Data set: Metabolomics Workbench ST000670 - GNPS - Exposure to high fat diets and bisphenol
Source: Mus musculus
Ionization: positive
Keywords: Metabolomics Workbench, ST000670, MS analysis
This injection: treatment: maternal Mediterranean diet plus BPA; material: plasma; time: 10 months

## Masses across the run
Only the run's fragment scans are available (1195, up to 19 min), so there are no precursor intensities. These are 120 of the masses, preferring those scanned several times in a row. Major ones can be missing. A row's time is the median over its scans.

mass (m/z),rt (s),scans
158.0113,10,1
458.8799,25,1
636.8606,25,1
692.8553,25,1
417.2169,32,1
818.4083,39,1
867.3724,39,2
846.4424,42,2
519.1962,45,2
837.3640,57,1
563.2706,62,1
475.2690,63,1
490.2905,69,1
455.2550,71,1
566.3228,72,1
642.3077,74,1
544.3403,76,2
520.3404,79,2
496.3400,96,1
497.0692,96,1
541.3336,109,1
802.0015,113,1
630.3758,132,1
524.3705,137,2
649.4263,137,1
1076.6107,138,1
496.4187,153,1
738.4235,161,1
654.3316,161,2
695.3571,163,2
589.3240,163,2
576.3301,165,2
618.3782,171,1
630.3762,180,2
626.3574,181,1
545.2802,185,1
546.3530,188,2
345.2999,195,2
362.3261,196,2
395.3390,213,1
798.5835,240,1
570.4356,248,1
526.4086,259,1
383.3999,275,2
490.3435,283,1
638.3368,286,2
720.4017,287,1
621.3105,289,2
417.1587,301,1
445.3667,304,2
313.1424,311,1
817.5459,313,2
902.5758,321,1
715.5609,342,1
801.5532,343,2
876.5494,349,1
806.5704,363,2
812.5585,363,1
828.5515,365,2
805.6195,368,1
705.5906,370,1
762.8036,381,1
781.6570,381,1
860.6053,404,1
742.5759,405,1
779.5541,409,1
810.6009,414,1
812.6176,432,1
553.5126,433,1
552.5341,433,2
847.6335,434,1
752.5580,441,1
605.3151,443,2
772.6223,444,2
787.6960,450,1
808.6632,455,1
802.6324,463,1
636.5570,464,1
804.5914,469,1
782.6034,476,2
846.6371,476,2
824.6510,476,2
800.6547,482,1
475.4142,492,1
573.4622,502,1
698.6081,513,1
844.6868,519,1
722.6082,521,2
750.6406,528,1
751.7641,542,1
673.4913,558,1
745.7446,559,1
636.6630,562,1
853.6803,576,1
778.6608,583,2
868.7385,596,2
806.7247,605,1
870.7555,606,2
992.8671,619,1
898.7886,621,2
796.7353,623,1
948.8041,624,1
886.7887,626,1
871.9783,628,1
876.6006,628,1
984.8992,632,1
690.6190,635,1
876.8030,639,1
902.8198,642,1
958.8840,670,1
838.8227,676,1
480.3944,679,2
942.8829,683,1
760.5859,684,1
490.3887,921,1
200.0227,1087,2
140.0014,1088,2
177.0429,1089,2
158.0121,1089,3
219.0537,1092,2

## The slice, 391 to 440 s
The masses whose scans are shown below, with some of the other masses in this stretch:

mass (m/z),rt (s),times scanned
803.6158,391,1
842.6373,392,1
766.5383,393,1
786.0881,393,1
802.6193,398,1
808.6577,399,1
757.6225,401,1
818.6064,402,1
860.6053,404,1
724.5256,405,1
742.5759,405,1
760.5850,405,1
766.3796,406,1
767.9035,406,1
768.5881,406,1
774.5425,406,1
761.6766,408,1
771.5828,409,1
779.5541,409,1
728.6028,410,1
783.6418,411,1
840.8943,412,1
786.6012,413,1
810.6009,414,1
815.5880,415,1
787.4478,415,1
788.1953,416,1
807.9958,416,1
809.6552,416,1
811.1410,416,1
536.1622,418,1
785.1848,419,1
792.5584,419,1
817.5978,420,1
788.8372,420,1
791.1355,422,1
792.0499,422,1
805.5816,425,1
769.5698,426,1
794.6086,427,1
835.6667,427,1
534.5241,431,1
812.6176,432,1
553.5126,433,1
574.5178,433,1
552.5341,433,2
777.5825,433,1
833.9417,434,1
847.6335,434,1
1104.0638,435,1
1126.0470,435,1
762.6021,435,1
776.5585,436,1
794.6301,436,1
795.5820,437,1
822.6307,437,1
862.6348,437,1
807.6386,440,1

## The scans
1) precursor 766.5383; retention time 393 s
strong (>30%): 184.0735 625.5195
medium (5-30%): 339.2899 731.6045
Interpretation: Ion formula C43H77NO8P+; adduct and structure open. Likely class: Glycerophospholipids.
Peak assignments: 184.0735 = C5H15NO4P+ | 339.2899 = C21H39O3+ | 625.5195 = C41H69O4+

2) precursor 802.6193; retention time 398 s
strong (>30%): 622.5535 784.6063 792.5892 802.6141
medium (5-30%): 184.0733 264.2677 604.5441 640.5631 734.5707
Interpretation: Ion formula C48H84NO8+; adduct and structure open. Likely class: Sphingolipids.
Peak assignments: 264.2677 = C18H34N+ | 604.5441 = C42H70NO+ | 734.5707 = C47H76NO5+ | 784.6063 = C48H82NO7+ | 802.6141 = C48H84NO8+ precursor

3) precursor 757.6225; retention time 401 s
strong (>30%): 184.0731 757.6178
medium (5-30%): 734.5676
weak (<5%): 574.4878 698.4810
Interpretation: [M+H]+ of SM 38:2;O2, C43H85N2O6P (rule-based lipid annotation). Sum composition; the individual chains are not resolved.
Peak assignments: 184.0731 = C5H15NO4P+ | 757.6178 = C43H86N2O6P+ precursor

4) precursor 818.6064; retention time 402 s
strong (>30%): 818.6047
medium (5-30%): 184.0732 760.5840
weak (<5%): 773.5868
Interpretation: Likely the lipid PC O-40:7 (C48H84NO7P, [M+H]+). A better scan would help confirm this.
Peak assignments: 184.0732 = C5H15NO4P+ | 773.5868 = C47H82O6P+ | 818.6047 = C48H85NO7P+ precursor

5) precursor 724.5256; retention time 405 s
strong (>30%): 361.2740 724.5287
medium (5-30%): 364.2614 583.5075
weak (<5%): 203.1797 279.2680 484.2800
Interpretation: Ion formula C41H75NO7P+; adduct and structure open. Likely class: Glycerophospholipids.
Peak assignments: 203.1797 = C15H23+ | 279.2680 = C19H35O+ | 361.2740 = C23H37O3+ | 484.2800 = C25H43NO6P+ | 583.5075 = C39H67O3+ | 724.5287 = C41H75NO7P+ precursor

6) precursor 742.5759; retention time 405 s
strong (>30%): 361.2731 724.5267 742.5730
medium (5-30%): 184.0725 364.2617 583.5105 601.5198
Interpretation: Tentative composition C42H81NO7P+.
Peak assignments: 184.0725 = C5H15NO4P+ | 361.2731 = C23H37O3+ | 583.5105 = C39H67O3+ | 601.5198 = C39H69O4+ | 742.5730 = C42H81NO7P+ precursor

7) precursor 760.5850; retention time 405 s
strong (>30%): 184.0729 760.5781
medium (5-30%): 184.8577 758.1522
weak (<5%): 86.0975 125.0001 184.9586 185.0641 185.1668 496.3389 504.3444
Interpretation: Level 3: PC 34:1 | C42H82NO8P | [M+H]+.
Peak assignments: 86.0975 = C5H12N+ | 125.0001 = C2H6O4P+ | 184.0729 = C5H15NO4P+ | 496.3389 = C24H51NO7P+ | 504.3444 = C26H51NO6P+ | 760.5781 = C42H83NO8P+ precursor

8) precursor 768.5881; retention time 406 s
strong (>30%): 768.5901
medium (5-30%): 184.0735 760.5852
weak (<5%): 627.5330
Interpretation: Likely the lipid PC O-36:4 (C44H82NO7P, [M+H]+).
Peak assignments: 184.0735 = C5H15NO4P+ | 627.5330 = C41H71O4+ | 768.5901 = C44H83NO7P+ precursor

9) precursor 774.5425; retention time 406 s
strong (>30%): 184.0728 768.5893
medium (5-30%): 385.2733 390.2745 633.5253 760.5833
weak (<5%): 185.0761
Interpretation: Ion formula C45H77NO7P+; adduct and structure open.

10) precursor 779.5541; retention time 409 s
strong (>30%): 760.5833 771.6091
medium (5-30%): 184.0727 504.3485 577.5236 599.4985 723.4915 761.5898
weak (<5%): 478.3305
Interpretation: Tentative composition C40H80N2O10P+. Much of the strong signal is not assigned to this ion.

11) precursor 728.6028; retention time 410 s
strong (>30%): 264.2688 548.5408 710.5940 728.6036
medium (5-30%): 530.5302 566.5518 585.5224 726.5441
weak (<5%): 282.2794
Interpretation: Level 3: HexCer 18:1;O2/18:0 | C42H81NO8 | [M+H]+.
Peak assignments: 264.2688 = C18H34N+ | 282.2794 = C18H36NO+ | 530.5302 = C36H68NO+ | 548.5408 = C36H70NO2+ | 566.5518 = C36H72NO3+ | 585.5224 = C39H69O3+ | 710.5940 = C42H80NO7+ | 728.6036 = C42H82NO8+ precursor

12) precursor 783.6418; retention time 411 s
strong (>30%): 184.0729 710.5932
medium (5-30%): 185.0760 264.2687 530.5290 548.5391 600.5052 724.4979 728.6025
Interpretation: Lipid: SM 40:3;O2 (C45H87N2O6P, [M+H]+).
Peak assignments: 184.0729 = C5H15NO4P+ | 264.2687 = C18H34N+ | 530.5290 = C36H68NO+ | 548.5391 = C36H70NO2+

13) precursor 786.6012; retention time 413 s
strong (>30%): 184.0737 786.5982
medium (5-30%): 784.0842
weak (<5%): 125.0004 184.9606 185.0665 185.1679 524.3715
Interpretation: Level 3: PC 36:2 | C44H84NO8P | [M+H]+.
Peak assignments: 125.0004 = C2H6O4P+ | 184.0737 = C5H15NO4P+ | 524.3715 = C26H55NO7P+ | 786.5982 = C44H85NO8P+ precursor

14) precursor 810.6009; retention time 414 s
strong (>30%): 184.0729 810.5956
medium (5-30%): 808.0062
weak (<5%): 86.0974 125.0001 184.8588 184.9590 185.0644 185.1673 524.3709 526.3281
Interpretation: Lipid: PC 38:4 (C46H84NO8P, [M+H]+).
Peak assignments: 86.0974 = C5H12N+ | 125.0001 = C2H6O4P+ | 184.0729 = C5H15NO4P+ | 524.3709 = C26H55NO7P+ | 526.3281 = C28H49NO6P+ | 810.5956 = C46H85NO8P+ precursor

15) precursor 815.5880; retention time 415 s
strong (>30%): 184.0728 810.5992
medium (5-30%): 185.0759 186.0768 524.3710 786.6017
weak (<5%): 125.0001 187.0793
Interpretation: Tentative composition C44H84N2O9P+.

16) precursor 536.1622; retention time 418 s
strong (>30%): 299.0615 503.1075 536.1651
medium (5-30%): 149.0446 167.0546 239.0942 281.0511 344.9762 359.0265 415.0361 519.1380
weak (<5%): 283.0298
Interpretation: Reads as siloxane background ion.

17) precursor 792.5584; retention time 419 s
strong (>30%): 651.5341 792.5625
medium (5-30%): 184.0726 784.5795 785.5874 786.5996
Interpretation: The ion is best explained as C45H79NO8P+.
Peak assignments: 184.0726 = C5H15NO4P+ | 651.5341 = C43H71O4+ | 792.5625 = C45H79NO8P+ precursor

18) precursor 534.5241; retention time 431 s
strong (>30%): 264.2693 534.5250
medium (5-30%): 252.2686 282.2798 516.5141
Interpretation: Ion formula C35H68NO2+; adduct and structure open. Likely class: Sphingolipids.
Peak assignments: 252.2686 = C17H34N+ | 264.2693 = C18H34N+ | 282.2798 = C18H36NO+ | 516.5141 = C35H66NO+ | 534.5250 = C35H68NO2+ precursor

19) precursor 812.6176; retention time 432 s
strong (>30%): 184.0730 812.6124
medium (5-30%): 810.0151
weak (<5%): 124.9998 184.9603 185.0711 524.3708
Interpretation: phosphatidylcholine; PC 38:3; C46H86NO8P; [M+H]+.
Peak assignments: 124.9998 = C2H6O4P+ | 184.0730 = C5H15NO4P+ | 524.3708 = C26H55NO7P+ | 812.6124 = C46H87NO8P+ precursor

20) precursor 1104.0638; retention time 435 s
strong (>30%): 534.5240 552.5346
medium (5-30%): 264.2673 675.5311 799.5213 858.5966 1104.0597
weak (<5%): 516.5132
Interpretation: Tentative composition C70H139N2O6+. Much of the strong signal is not assigned to this ion.

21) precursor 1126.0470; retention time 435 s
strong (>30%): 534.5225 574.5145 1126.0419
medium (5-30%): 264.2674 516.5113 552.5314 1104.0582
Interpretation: Tentative composition C70H138N2NaO6+. Much of the strong signal is not assigned to this ion.

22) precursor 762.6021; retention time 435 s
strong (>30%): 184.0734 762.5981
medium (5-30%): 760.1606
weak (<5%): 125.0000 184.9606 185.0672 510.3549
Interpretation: Fragments are those of a phosphatidylcholine. Mass fits PC 34:0, C42H84NO8P, as [M+H]+.
Peak assignments: 125.0000 = C2H6O4P+ | 184.0734 = C5H15NO4P+ | 510.3549 = C25H53NO7P+ | 762.5981 = C42H85NO8P+ precursor

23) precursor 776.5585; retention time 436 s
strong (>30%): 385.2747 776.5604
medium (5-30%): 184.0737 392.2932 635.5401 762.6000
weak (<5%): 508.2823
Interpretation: Ion formula C45H79NO7P+; adduct and structure open. Likely class: Glycerophospholipids.
Peak assignments: 184.0737 = C5H15NO4P+ | 385.2747 = C25H37O3+ | 508.2823 = C27H43NO6P+ | 635.5401 = C43H71O3+ | 776.5604 = C45H79NO7P+ precursor

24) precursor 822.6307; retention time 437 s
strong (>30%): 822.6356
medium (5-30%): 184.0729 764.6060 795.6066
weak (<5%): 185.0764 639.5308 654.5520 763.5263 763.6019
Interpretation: Likely the lipid PC O-40:5 (C48H88NO7P, [M+H]+).
Peak assignments: 184.0729 = C5H15NO4P+ | 763.6019 = C46H84O6P+ | 764.6060 = C46H85O6P+• | 822.6356 = C48H89NO7P+ precursor

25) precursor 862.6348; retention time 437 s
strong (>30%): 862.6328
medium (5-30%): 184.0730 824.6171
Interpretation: C50H89NO8P+; most likely C50H88NO8P as [M+H]+. No structure assigned.
Peak assignments: 184.0730 = C5H15NO4P+ | 824.6171 = C47H87NO8P+ | 862.6328 = C50H89NO8P+ precursor

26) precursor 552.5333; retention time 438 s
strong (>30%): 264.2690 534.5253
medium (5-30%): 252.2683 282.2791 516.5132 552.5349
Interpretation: The fragments point to ceramide: Cer 18:1;O2/17:0, C35H69NO3, [M+H]+.
Peak assignments: 252.2683 = C17H34N+ | 264.2690 = C18H34N+ | 282.2791 = C18H36NO+ | 516.5132 = C35H66NO+ | 534.5253 = C35H68NO2+ | 552.5349 = C35H70NO3+ precursor

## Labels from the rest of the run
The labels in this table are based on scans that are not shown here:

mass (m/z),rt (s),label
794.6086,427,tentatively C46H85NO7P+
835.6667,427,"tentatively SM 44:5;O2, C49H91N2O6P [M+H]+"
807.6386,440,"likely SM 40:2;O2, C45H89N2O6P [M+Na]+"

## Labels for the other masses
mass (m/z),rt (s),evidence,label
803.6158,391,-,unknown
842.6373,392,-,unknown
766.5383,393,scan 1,C43H77NO8P+
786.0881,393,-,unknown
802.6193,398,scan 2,C48H84NO8+
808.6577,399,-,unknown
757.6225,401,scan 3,"SM 38:2;O2, C43H85N2O6P [M+H]+"
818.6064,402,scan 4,"likely PC O-40:7, C48H84NO7P [M+H]+"
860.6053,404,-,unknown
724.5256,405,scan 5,C41H75NO7P+
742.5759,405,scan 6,tentatively C42H81NO7P+
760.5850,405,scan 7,"PC 34:1, C42H82NO8P [M+H]+"
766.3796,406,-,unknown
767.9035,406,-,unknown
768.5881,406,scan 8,"likely PC O-36:4, C44H82NO7P [M+H]+"
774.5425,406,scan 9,probably C45H77NO7P+
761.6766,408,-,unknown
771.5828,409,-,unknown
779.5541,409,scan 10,tentatively C40H80N2O10P+ (the spectrum may be mixed)
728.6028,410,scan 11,"HexCer 18:1;O2/18:0, C42H81NO8 [M+H]+"
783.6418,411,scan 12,"SM 40:3;O2, C45H87N2O6P [M+H]+"
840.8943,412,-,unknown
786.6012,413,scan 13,"PC 36:2, C44H84NO8P [M+H]+"
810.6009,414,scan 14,"PC 38:4, C46H84NO8P [M+H]+"
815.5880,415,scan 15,tentatively C44H84N2O9P+
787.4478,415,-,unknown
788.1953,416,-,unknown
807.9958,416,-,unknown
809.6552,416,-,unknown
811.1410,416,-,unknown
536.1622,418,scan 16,probably a siloxane background ion
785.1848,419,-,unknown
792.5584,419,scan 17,C45H79NO8P+
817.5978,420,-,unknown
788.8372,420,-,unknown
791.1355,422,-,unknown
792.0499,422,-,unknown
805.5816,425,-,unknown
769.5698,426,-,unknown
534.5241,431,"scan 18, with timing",probably [M+H-H2O]+ of the molecule that gives 552.5341 (Cer 18:1;O2/17:0)
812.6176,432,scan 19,"PC 38:3, C46H86NO8P [M+H]+"
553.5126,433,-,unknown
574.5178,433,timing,probably [M+Na]+ of the molecule that gives 552.5341 (Cer 18:1;O2/17:0)
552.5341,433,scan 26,"Cer 18:1;O2/17:0, C35H69NO3 [M+H]+"
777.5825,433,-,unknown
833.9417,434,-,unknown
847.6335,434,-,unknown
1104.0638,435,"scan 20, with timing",probably [2M+H]+ of the molecule that gives 552.5341 (Cer 18:1;O2/17:0)
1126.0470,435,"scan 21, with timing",probably [2M+Na]+ of the molecule that gives 552.5341 (Cer 18:1;O2/17:0)
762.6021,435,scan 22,"PC 34:0, C42H84NO8P [M+H]+"
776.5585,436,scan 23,C45H79NO7P+
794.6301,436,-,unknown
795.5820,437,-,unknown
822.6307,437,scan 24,"likely PC O-40:5, C48H88NO7P [M+H]+"
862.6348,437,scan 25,probably C50H88NO8P [M+H]+

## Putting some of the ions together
- At 433 s, 5 masses probably come from one molecule, Cer 18:1;O2/17:0 (C35H69NO3): 552.5341 [M+H]+, 574.5178 [M+Na]+, 534.5241 [M+H-H2O]+, 1104.0638 [2M+H]+ and 1126.0470 [2M+Na]+.